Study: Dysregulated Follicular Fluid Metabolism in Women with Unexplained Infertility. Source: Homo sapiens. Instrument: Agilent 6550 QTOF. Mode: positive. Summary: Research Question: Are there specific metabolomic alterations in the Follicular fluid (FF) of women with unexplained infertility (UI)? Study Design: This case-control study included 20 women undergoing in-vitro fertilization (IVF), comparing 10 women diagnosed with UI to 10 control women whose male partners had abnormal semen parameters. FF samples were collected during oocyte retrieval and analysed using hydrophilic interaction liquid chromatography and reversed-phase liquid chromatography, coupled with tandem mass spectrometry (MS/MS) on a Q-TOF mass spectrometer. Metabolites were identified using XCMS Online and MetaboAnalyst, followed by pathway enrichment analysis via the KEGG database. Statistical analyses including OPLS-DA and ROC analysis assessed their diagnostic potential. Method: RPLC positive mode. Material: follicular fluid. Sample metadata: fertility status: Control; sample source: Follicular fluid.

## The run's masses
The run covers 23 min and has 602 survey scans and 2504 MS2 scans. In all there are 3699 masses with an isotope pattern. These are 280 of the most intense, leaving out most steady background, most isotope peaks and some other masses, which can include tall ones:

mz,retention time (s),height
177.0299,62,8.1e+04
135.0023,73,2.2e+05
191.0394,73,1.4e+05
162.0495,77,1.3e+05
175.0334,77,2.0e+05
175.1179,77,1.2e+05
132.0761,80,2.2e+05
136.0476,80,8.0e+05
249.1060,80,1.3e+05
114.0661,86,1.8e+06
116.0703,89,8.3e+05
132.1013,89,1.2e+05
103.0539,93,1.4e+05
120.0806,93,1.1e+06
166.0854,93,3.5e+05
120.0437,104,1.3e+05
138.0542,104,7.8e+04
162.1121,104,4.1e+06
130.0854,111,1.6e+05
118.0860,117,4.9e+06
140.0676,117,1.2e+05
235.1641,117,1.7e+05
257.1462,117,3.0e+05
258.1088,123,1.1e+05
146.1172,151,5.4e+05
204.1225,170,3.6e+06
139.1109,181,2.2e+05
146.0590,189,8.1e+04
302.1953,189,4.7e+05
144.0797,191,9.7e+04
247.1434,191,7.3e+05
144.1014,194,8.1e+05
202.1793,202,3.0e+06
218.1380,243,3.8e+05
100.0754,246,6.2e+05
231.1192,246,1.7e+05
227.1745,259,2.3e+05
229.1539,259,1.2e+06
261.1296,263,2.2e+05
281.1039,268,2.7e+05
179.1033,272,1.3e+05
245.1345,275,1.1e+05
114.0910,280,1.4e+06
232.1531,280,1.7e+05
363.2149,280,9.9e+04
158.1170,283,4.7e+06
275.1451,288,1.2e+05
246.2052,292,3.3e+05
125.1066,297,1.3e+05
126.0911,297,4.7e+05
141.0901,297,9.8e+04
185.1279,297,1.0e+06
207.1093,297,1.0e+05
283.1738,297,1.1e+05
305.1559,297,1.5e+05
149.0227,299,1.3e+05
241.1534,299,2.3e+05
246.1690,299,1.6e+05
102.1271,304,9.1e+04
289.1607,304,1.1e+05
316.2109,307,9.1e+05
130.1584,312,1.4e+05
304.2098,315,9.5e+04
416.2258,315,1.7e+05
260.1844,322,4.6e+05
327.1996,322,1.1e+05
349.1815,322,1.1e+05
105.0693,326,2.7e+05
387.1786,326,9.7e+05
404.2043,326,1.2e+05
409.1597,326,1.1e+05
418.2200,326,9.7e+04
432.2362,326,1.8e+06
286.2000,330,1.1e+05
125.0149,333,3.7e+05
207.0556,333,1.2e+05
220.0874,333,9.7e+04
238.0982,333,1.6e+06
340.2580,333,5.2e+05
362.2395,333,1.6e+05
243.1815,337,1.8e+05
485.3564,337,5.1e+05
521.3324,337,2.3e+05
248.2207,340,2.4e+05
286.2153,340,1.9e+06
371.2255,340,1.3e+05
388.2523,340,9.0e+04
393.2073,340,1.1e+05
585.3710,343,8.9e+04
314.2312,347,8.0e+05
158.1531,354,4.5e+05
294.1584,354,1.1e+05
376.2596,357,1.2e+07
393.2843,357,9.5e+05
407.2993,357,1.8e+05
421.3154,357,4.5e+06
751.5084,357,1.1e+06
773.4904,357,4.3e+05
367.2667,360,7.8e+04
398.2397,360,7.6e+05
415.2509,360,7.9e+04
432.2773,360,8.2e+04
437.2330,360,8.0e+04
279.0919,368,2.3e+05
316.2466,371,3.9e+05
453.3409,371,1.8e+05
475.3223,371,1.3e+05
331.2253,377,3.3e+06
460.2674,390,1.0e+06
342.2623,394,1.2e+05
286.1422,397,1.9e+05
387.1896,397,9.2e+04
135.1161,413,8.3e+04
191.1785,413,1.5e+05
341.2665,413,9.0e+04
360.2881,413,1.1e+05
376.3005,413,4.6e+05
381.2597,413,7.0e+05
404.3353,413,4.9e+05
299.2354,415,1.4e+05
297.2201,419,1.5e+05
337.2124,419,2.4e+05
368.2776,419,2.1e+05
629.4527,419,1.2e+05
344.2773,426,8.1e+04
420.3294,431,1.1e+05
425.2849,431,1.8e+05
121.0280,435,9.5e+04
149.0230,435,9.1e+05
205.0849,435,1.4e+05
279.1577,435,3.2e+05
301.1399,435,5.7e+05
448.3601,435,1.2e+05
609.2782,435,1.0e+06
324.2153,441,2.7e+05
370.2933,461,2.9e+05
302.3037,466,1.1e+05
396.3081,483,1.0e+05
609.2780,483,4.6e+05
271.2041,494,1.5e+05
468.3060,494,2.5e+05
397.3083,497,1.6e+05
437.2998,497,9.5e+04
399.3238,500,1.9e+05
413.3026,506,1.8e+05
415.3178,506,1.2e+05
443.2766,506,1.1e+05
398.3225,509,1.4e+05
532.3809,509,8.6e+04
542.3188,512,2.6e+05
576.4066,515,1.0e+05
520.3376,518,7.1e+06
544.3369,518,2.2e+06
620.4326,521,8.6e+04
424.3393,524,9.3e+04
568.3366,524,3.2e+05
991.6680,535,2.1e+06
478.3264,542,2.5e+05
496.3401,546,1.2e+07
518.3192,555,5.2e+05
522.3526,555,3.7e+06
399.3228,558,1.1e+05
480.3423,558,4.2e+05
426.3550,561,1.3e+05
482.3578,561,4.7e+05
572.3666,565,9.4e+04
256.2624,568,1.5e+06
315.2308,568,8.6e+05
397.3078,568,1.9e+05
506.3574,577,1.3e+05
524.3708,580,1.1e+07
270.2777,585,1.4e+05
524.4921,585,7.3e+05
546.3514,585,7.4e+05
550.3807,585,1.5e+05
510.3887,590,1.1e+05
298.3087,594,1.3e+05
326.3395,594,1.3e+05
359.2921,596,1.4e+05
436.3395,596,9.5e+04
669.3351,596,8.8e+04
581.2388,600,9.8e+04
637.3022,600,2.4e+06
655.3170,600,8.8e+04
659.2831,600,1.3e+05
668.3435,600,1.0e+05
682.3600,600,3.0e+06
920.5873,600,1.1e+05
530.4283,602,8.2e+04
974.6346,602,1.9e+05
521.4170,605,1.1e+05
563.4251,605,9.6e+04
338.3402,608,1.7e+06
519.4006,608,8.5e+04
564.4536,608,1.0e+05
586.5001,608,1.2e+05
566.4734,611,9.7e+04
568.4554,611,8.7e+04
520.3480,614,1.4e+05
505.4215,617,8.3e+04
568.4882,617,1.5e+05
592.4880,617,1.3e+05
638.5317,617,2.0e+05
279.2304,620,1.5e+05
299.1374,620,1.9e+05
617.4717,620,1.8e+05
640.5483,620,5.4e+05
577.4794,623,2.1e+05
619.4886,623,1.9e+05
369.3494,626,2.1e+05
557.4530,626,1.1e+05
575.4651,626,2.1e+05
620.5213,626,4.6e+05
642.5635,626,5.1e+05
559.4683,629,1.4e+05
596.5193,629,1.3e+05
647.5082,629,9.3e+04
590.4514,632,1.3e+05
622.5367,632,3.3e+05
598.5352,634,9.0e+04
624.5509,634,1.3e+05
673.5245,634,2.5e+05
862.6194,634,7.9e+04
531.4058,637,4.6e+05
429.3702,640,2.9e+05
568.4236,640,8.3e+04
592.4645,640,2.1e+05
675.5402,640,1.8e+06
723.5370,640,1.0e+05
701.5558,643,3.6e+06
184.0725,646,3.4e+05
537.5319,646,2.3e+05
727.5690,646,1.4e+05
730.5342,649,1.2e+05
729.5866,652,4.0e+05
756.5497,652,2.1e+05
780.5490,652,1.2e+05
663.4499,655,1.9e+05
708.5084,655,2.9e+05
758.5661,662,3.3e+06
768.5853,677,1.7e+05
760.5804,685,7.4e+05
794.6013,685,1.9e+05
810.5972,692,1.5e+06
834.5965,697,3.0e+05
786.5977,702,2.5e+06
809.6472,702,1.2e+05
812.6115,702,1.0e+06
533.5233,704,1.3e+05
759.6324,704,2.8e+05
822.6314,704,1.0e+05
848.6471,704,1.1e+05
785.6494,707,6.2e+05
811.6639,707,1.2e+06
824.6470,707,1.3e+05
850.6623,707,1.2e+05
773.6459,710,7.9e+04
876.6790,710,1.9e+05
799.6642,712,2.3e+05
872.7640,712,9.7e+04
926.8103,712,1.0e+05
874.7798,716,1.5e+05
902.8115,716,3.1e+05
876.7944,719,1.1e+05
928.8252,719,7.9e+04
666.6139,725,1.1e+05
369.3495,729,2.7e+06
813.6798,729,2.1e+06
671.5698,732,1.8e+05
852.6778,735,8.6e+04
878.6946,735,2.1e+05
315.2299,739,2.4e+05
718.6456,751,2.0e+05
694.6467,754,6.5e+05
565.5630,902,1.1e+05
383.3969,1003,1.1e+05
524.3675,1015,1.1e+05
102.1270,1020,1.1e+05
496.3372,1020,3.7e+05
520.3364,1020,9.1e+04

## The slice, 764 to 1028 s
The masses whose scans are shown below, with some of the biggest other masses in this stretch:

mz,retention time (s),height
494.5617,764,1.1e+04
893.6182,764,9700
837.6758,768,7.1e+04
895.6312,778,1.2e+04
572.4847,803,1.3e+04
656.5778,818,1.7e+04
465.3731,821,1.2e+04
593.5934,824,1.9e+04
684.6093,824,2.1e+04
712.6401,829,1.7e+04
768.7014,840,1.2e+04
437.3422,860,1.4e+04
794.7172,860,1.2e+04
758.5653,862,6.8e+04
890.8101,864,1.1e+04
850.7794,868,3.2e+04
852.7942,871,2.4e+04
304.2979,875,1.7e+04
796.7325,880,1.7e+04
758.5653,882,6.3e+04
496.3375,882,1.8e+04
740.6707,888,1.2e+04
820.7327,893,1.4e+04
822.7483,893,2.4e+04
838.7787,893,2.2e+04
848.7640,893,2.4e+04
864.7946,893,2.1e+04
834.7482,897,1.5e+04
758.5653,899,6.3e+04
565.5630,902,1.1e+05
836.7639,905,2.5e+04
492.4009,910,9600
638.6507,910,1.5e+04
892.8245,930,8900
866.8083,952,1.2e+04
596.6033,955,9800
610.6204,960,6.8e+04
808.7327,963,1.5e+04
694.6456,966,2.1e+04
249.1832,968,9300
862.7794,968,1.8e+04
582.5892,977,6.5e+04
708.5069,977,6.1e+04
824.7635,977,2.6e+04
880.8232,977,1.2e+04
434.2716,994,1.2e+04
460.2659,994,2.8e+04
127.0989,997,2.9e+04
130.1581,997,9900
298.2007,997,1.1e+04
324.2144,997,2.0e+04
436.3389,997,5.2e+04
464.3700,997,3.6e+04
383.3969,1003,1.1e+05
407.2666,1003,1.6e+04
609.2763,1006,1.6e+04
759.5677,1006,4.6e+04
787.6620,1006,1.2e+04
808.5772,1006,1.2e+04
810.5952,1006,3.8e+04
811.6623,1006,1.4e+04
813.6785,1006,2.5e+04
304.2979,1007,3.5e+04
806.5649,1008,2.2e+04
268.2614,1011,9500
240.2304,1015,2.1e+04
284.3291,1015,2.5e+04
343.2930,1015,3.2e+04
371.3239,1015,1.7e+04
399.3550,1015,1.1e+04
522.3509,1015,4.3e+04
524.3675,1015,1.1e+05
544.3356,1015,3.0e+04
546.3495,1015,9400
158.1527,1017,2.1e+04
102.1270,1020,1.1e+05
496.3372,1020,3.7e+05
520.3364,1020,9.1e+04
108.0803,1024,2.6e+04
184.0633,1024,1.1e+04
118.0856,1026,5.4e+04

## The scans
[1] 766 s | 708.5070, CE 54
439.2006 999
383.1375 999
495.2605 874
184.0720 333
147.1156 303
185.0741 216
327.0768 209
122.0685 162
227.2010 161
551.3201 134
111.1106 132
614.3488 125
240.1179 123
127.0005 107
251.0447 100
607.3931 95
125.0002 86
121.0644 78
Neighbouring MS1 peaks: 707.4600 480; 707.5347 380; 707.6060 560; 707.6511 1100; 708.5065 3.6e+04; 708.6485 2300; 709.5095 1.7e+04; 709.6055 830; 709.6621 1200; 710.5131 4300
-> Low-mass fragments fit 147.1156 C11H15+, 121.0644 C8H9O+.

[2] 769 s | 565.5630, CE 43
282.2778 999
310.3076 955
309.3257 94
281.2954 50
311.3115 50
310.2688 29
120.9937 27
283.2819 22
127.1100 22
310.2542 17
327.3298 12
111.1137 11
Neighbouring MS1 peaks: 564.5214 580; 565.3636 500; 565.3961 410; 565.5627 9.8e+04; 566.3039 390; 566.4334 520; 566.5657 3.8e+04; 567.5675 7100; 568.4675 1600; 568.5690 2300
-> [M+H]+ of C36H72N2O2; probably N-[2-(hexadecanoylamino)ethyl]octadecanamide, CCCCCCCCCCCCCCCCCC(=O)NCCNC(=O)CCCCCCCCCCCCCCC or a near isomer. Confidence 0.72. Likely class: Fatty Acyls.
Peak assignments: m/z 310.3076 C20H40NO+ | m/z 309.3257 C20H41N2+ | m/z 282.2778 C18H36NO+

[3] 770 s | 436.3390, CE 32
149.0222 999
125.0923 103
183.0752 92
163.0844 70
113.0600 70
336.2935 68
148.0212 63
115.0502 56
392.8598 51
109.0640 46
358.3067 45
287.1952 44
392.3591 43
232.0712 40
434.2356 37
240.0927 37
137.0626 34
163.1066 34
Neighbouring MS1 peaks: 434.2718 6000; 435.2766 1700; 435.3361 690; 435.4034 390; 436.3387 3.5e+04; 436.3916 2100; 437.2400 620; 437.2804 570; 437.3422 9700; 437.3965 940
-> Tentative composition C26H46NO4+. Confidence 0.58.
Peak assignments: m/z 358.3067 C24H40NO+ | m/z 149.0222 C8H5O3+ | m/z 109.0640 C7H9O+

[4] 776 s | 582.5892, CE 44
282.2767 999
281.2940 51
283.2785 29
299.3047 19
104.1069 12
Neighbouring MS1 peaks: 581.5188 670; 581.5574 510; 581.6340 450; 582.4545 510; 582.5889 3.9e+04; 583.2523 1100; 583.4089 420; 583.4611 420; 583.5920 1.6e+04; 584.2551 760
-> Tentative composition C36H76N3O2+. Confidence 0.51.
Ranked candidates for C36H72N2O2 [M+NH4]+: N-[2-(hexadecanoylamino)ethyl]octadecanamide, CCCCCCCCCCCCCCCCCC(=O)NCCNC(=O)CCCCCCCCCCCCCCC, p=43% | not listed, p=57%
Peak assignments: m/z 282.2767 C18H36NO+ | m/z 281.2940 C18H37N2+

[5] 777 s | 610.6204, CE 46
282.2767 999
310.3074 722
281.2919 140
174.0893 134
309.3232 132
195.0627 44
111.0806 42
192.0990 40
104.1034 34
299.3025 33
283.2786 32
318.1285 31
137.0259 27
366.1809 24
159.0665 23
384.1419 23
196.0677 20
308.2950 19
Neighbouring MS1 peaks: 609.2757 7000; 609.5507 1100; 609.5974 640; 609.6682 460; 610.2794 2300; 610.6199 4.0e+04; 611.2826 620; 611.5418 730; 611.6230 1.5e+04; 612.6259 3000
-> Tentative formulas, best first: C38H80N3O2+, score 0.63. If right, neutral C38H79N3O2, [M+H]+. Under C38H80N3O2+: assigned ions: 310.3074 C20H40NO+, 309.3232 C20H41N2+, 282.2767 C18H36NO+, 111.0806 C7H11O+.

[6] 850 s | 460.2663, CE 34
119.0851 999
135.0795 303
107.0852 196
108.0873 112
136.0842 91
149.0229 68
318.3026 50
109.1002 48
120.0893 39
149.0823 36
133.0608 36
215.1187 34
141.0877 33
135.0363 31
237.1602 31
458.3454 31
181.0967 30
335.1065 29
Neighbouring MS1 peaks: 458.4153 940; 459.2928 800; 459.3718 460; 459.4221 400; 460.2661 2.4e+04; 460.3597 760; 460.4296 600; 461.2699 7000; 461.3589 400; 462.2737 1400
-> Composition C26H38NO6+; not identified further. Confidence 0.97.
Peak assignments: m/z 149.0229 C8H5O3+ | m/z 135.0795 C9H11O+ | m/z 119.0851 C9H11+ | m/z 109.1002 C8H13+ | m/z 107.0852 C8H11+

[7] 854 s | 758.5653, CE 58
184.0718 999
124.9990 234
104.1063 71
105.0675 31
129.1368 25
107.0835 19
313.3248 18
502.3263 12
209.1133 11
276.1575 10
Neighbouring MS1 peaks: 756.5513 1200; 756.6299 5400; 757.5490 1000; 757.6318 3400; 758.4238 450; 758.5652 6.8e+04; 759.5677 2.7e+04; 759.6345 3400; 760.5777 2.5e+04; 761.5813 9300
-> phosphatidylcholine; PC 34:2; C42H80NO8P; [M+H]+. Only the total of carbons and double bonds is known.
Peak assignments: m/z 184.0718 C5H15NO4P+ | m/z 124.9990 C2H6O4P+ | m/z 104.1063 C5H14NO+

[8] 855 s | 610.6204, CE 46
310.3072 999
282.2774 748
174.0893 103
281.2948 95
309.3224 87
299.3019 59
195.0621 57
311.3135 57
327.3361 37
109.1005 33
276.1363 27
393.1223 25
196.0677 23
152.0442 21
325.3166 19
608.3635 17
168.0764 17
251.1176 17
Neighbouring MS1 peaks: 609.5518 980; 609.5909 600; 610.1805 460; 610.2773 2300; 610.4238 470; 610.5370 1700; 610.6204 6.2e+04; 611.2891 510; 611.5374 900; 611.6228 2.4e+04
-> Composition C38H80N3O2+; not identified further. This ion alone may not settle the call. Confidence 0.97.
Peak assignments: m/z 310.3072 C20H40NO+ | m/z 282.2774 C18H36NO+ | m/z 281.2948 C18H37N2+

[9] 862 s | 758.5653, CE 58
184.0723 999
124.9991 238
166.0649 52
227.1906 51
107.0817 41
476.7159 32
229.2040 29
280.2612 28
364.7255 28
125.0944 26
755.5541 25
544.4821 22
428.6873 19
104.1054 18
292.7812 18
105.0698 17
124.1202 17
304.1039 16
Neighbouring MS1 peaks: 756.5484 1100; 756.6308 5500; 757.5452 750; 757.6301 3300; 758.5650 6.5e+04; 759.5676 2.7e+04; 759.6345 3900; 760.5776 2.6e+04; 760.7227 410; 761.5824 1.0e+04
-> Fragments are those of a phosphatidylcholine. Mass fits PC 34:2, C42H80NO8P, as [M+H]+. Sum composition; the individual chains are not resolved.
Peak assignments: m/z 184.0723 C5H15NO4P+ | m/z 166.0649 C12H8N+ | m/z 124.9991 C2H6O4P+

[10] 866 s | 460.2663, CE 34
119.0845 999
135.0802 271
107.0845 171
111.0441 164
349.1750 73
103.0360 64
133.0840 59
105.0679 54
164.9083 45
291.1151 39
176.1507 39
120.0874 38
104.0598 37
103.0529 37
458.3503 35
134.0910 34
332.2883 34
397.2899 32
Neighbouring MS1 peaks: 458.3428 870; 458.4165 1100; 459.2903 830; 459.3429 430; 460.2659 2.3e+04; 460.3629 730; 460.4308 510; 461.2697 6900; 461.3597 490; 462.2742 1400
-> Composition C26H38NO6+; not identified further. Confidence 0.92.
Peak assignments: m/z 135.0802 C9H11O+ | m/z 119.0845 C9H11+ | m/z 111.0441 C6H7O2+ | m/z 107.0845 C8H11+

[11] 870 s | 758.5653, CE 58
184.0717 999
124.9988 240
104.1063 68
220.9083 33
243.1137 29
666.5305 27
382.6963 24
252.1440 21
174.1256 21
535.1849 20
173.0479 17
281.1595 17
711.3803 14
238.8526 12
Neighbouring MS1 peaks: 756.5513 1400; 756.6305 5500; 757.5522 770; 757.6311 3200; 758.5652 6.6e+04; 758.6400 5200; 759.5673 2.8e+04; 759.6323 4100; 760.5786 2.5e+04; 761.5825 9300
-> Lipid: PC 34:2 (C42H80NO8P, [M+H]+).
Peak assignments: m/z 184.0717 C5H15NO4P+ | m/z 124.9988 C2H6O4P+ | m/z 104.1063 C5H14NO+

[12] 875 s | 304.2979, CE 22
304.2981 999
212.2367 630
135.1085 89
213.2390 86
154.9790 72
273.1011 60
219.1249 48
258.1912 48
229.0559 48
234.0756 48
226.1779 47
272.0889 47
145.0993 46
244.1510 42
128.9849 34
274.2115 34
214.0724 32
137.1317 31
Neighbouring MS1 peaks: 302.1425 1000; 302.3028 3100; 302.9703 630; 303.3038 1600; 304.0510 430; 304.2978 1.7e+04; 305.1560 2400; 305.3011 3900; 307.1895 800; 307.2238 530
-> Tentatively Benzododecinium, CCCCCCCCCCCC[N+](C)(C)Cc1ccccc1 or a related isomer (C21H38N, [M]+). Confidence 0.50. Likely class: Benzene and substituted derivatives.
Peak assignments: m/z 304.2981 C21H38N+ (precursor) | m/z 212.2367 C14H30N+ | m/z 137.1317 C10H17+

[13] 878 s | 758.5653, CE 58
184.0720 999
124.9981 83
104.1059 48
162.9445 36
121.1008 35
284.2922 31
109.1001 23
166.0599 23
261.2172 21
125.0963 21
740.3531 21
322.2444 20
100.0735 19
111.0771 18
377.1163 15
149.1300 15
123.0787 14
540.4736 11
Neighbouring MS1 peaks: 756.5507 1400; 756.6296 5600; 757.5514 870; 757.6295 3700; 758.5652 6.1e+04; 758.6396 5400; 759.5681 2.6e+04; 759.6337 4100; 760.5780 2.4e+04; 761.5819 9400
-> PC 34:2, C42H80NO8P, [M+H]+; phosphatidylcholine by its class-specific fragments. Only the total of carbons and double bonds is known.
Peak assignments: m/z 184.0720 C5H15NO4P+ | m/z 124.9981 C2H6O4P+ | m/z 104.1059 C5H14NO+

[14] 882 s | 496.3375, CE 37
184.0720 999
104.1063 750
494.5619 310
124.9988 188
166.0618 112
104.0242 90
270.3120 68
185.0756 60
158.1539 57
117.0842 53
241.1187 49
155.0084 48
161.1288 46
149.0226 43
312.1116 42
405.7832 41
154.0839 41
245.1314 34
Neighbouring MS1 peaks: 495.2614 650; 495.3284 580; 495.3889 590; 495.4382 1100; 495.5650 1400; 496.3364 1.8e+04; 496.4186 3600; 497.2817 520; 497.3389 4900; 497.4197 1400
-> [M+H]+ of LPC 16:0, C24H50NO7P (rule-based lipid annotation).
Peak assignments: m/z 241.1187 C9H22O5P+ | m/z 184.0720 C5H15NO4P+ | m/z 166.0618 C5H13NO3P+ | m/z 158.1539 C9H20NO+ | m/z 149.0226 C8H5O3+ | m/z 124.9988 C2H6O4P+ | m/z 104.1063 C5H14NO+

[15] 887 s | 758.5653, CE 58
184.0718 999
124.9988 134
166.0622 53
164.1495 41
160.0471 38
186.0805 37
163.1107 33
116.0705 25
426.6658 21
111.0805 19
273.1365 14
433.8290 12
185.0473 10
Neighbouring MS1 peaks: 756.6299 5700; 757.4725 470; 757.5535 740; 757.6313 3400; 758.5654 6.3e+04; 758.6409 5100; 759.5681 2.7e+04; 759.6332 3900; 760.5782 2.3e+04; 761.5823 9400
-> Lipid: PC 34:2 (C42H80NO8P, [M+H]+).
Peak assignments: m/z 184.0718 C5H15NO4P+ | m/z 166.0622 C5H13NO3P+ | m/z 124.9988 C2H6O4P+

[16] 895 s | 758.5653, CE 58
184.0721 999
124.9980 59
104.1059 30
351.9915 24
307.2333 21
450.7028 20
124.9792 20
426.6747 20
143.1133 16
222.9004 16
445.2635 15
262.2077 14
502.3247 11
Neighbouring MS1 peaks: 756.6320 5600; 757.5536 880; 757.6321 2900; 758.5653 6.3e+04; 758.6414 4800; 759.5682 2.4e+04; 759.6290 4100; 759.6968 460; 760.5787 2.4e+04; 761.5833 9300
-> Lipid: PC 34:2 (C42H80NO8P, [M+H]+). Sum composition; the individual chains are not resolved.
Peak assignments: m/z 184.0721 C5H15NO4P+

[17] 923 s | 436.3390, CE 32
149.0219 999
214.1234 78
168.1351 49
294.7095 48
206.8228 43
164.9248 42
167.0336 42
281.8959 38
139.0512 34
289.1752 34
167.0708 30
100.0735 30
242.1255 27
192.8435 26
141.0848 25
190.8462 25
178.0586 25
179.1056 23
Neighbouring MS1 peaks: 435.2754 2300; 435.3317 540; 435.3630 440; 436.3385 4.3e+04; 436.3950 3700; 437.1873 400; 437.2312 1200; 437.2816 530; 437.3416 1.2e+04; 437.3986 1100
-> Composition C26H46NO4+; not identified further. Confidence 0.91. Likely class: Benzene and substituted derivatives.
Peak assignments: m/z 167.0336 C8H7O4+ | m/z 149.0219 C8H5O3+

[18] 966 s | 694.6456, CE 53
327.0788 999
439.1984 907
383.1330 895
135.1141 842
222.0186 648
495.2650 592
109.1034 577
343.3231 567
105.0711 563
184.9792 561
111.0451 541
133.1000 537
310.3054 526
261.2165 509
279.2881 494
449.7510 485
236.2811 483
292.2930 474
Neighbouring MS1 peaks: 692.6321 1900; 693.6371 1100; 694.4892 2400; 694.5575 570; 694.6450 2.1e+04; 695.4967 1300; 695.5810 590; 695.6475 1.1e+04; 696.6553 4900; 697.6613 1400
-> Low-mass fragments fit 133.1000 C10H13+.

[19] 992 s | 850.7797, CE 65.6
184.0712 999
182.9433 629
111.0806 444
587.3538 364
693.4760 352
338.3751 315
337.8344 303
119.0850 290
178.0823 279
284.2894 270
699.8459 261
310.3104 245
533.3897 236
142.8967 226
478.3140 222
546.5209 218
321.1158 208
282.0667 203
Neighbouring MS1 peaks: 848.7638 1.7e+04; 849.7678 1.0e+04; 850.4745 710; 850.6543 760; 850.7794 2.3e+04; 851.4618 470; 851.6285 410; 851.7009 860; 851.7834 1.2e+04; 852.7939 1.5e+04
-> Low-mass fragments fit 119.0850 C9H11+, 111.0806 C7H11O+.

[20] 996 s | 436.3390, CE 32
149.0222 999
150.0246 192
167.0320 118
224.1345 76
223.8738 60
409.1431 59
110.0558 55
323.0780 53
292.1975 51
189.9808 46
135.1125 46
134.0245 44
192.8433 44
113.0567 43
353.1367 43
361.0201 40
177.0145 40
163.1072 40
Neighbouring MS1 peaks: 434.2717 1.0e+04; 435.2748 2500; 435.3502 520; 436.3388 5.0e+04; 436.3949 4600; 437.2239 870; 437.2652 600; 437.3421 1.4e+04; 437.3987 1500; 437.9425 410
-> Tentative composition C26H46NO4+. Confidence 0.81.
Peak assignments: m/z 167.0320 C8H7O4+ | m/z 149.0222 C8H5O3+

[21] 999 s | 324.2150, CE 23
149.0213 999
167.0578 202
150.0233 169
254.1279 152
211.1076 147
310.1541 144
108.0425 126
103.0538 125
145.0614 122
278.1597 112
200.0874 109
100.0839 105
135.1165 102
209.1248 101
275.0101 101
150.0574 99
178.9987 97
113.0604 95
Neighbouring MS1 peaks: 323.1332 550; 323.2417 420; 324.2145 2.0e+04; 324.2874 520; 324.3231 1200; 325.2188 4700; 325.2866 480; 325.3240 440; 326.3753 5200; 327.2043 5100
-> Tentative composition C18H30NO4+. A better scan would help confirm this. Some main peaks are unassigned, so the spectrum may be mixed.

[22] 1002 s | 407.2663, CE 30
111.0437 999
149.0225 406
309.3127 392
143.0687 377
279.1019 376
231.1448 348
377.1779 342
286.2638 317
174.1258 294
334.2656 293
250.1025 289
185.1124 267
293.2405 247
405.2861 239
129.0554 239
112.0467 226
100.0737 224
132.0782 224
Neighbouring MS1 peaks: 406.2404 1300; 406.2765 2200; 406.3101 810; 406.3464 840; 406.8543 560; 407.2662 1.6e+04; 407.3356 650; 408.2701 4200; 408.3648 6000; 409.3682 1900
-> Low-mass fragments fit 174.1258 C12H16N+, 111.0437 C6H7O2+.

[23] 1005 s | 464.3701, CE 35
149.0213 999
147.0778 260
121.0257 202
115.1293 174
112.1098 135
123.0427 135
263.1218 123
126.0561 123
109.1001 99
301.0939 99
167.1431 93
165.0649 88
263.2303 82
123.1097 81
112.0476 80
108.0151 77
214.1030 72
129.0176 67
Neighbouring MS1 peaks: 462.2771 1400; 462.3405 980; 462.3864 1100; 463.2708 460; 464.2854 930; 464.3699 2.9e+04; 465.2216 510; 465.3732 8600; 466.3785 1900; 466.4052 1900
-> Tentative composition C28H50NO4+. A better scan would help confirm this. Some main peaks are unassigned, so the spectrum may be mixed.

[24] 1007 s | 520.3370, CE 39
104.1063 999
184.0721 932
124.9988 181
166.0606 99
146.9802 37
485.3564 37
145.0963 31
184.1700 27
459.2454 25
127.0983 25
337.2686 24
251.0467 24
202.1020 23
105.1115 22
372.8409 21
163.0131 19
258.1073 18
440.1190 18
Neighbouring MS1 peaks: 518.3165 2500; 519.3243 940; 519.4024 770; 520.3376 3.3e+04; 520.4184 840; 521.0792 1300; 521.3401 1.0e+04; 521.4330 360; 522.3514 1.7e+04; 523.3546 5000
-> C26H51NO7P+; most likely C26H50NO7P as [M+H]+. No structure assigned. Confidence 0.94. Likely class: Glycerophospholipids.
Peak assignments: m/z 184.0721 C5H15NO4P+ | m/z 124.9988 C2H6O4P+ | m/z 104.1063 C5H14NO+

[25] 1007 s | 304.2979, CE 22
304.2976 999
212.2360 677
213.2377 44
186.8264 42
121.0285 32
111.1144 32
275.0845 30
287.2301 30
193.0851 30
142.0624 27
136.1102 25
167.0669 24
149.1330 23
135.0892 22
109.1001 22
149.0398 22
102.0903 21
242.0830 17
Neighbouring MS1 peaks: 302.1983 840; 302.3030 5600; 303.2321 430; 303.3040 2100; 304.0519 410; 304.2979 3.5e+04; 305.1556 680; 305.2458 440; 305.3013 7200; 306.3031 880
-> Tentatively Benzododecinium, CCCCCCCCCCCC[N+](C)(C)Cc1ccccc1 or a related isomer (C21H38N, [M]+). Confidence 0.69. Likely class: Benzene and substituted derivatives.
Ranked candidates for C21H38N [M]+: Benzododecinium, CCCCCCCCCCCC[N+](C)(C)Cc1ccccc1, p=34% | not listed, p=66%
Peak assignments: m/z 304.2976 C21H38N+ (precursor) | m/z 212.2360 C14H30N+

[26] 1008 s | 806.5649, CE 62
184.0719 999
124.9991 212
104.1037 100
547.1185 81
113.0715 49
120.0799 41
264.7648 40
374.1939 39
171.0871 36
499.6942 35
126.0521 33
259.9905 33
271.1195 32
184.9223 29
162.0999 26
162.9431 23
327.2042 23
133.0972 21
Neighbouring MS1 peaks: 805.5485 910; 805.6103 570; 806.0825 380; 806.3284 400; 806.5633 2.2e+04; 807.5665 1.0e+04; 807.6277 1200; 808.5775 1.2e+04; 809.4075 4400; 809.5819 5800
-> C46H81NO8P+; most likely C46H80NO8P as [M+H]+. No structure assigned. Confidence 0.85. Likely class: Glycerophospholipids. A better scan would help confirm this.
Peak assignments: m/z 184.0719 C5H15NO4P+ | m/z 124.9991 C2H6O4P+ | m/z 120.0799 C8H10N+

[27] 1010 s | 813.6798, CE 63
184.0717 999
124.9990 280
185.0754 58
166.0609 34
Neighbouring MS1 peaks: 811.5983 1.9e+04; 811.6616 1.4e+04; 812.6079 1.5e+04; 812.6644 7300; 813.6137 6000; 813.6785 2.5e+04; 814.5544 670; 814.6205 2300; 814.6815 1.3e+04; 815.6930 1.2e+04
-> [M+H]+ of SM 42:2;O2, C47H93N2O6P. Confidence 0.95.
Peak assignments: m/z 184.0717 C5H15NO4P+ | m/z 124.9990 C2H6O4P+

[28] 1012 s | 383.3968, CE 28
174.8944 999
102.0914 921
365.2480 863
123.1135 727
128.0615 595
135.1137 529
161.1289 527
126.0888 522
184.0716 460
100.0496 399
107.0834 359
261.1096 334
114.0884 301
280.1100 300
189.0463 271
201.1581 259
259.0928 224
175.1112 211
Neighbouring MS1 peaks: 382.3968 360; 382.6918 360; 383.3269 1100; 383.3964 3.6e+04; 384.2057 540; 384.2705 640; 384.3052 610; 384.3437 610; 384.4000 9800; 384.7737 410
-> Low-mass fragments fit 102.0914 C5H12NO+, 100.0496 C3H6N3O+.

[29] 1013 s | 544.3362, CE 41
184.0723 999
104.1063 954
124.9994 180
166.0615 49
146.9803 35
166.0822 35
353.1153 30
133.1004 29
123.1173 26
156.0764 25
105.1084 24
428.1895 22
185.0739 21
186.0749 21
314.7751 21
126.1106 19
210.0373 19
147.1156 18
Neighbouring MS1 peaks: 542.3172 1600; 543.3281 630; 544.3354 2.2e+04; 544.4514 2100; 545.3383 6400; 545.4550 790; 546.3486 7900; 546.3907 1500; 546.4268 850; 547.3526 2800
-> Likely the lipid LPC 20:4 (C28H50NO7P, [M+H]+). Confidence 0.77.
Peak assignments: m/z 184.0723 C5H15NO4P+ | m/z 166.0615 C5H13NO3P+ | m/z 124.9994 C2H6O4P+ | m/z 104.1063 C5H14NO+

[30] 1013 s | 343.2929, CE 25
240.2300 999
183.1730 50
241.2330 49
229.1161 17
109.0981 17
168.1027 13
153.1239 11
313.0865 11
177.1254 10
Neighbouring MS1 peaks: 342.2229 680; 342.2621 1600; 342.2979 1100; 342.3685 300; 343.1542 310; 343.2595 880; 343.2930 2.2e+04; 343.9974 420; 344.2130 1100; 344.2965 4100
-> Composition C19H39N2O3+; not identified further. Confidence 1.00. Likely class: Carboxylic acids and derivatives.
Peak assignments: m/z 240.2300 C15H30NO+ | m/z 183.1730 C12H23O+

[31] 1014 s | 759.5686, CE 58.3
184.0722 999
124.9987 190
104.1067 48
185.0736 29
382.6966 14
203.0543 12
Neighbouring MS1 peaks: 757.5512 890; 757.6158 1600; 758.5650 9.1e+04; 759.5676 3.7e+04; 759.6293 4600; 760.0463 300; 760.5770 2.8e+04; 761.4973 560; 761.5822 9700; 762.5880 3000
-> A weak lead: PC 34:2, C42H80NO8P, [M+H]+. The selected precursor is its M+1 isotope peak. Confidence 0.50.

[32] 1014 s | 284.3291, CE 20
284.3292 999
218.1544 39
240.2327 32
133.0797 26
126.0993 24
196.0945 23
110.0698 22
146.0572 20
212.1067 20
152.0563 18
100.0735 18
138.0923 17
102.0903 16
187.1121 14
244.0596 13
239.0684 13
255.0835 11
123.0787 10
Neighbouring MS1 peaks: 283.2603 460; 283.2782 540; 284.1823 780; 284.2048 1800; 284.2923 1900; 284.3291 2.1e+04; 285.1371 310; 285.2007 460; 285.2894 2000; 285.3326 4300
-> Tentative composition C19H42N+.

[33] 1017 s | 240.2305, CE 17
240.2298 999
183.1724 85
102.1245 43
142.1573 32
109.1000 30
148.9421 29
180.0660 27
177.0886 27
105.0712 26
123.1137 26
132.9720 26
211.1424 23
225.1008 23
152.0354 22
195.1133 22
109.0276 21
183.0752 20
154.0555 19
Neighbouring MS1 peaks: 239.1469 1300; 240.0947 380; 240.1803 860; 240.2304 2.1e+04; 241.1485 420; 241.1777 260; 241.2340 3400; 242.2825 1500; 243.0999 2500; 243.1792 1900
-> Comes out with scan 30, which has this ion among its fragments, so it may be a piece broken off in the ion source. From this scan alone: Tentative composition C15H30NO+. May be an in-source fragment.

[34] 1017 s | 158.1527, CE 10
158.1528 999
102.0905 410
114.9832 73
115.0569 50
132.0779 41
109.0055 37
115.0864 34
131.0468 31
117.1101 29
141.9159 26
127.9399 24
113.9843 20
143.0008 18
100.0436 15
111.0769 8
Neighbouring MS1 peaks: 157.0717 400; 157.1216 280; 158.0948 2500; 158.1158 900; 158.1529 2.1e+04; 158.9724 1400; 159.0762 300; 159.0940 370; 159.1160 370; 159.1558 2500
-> Tentative composition C9H20NO+. Confidence 0.73.
Peak assignments: m/z 158.1528 C9H20NO+ (precursor) | m/z 102.0905 C5H12NO+

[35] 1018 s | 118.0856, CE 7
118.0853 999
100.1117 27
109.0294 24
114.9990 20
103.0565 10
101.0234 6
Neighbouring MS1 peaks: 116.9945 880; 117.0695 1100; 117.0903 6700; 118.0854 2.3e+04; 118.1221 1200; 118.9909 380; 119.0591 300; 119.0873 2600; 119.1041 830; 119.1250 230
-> Composition C5H12NO2+; not identified further.

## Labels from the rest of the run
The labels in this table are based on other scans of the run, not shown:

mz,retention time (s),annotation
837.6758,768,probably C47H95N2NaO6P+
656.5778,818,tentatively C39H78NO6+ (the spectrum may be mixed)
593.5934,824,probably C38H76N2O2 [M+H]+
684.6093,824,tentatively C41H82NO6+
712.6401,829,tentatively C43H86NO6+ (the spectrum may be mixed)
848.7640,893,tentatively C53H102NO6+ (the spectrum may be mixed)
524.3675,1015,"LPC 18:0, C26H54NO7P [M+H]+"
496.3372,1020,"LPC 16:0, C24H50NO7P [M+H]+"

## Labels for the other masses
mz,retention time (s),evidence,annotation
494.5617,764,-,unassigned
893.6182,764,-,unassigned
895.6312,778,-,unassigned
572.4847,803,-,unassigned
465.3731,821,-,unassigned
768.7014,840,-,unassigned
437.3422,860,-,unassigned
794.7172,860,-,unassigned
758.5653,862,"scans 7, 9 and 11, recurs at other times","PC 34:2, C42H80NO8P [M+H]+ (perhaps background, or a peak's tail)"
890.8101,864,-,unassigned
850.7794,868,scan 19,unassigned
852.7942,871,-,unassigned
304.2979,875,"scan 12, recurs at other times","tentatively Benzododecinium or an isomer, C21H38N [M]+, usually a lab contaminant (perhaps background, or a peak's tail)"
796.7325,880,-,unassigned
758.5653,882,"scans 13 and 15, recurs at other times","PC 34:2, C42H80NO8P [M+H]+ (perhaps background, or a peak's tail)"
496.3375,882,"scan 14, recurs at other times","LPC 16:0, C24H50NO7P [M+H]+ (perhaps background, or a peak's tail)"
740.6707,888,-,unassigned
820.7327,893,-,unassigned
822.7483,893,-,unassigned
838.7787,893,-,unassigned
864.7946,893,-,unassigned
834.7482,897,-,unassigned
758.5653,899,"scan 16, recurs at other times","PC 34:2, C42H80NO8P [M+H]+ (perhaps background, or a peak's tail)"
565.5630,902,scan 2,"likely N-[2-(hexadecanoylamino)ethyl]octadecanamide or an isomer, C36H72N2O2 [M+H]+, usually a lab contaminant"
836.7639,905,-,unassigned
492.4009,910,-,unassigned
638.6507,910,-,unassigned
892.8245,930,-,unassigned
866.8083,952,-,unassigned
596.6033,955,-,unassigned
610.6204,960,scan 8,probably C38H80N3O2+
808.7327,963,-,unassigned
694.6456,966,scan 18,unassigned
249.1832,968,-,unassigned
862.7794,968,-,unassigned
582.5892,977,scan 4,tentatively C36H76N3O2+
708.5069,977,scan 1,unassigned
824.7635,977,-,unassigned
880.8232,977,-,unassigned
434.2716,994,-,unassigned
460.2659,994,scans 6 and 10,C26H38NO6+
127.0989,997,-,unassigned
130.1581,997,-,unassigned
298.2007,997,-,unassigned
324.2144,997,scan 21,tentatively C18H30NO4+ (the spectrum may be mixed)
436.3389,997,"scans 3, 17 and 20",tentatively C26H46NO4+
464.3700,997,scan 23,tentatively C28H50NO4+ (the spectrum may be mixed)
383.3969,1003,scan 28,unassigned
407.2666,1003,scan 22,unassigned
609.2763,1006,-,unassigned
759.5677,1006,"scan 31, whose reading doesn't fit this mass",unassigned
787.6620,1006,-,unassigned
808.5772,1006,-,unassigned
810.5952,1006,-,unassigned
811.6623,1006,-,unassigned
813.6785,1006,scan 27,"SM 42:2;O2, C47H93N2O6P [M+H]+"
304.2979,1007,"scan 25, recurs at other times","tentatively Benzododecinium or an isomer, C21H38N [M]+, usually a lab contaminant (perhaps background, or a peak's tail)"
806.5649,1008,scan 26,probably C46H80NO8P [M+H]+
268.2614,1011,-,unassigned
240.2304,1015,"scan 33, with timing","C15H30NO+, probably an in-source fragment of the molecule that gives 343.2930 (C19H39N2O3+)"
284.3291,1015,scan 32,tentatively C19H42N+
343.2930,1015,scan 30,C19H39N2O3+
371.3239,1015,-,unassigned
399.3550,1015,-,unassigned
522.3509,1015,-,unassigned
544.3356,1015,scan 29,"likely LPC 20:4, C28H50NO7P [M+H]+"
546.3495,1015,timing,probably [M+Na]+ of the molecule that gives 524.3675 (LPC 18:0)
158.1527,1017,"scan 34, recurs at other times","tentatively C9H20NO+ (perhaps background, or a peak's tail)"
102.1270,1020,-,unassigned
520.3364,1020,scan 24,probably C26H50NO7P [M+H]+
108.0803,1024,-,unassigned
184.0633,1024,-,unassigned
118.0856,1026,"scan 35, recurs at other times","probably C5H12NO2+ (perhaps background, or a peak's tail)"

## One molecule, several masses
- At 1015 s, 2 masses probably come from one molecule, LPC 18:0 (C26H54NO7P): 524.3675 [M+H]+ and 546.3495 [M+Na]+.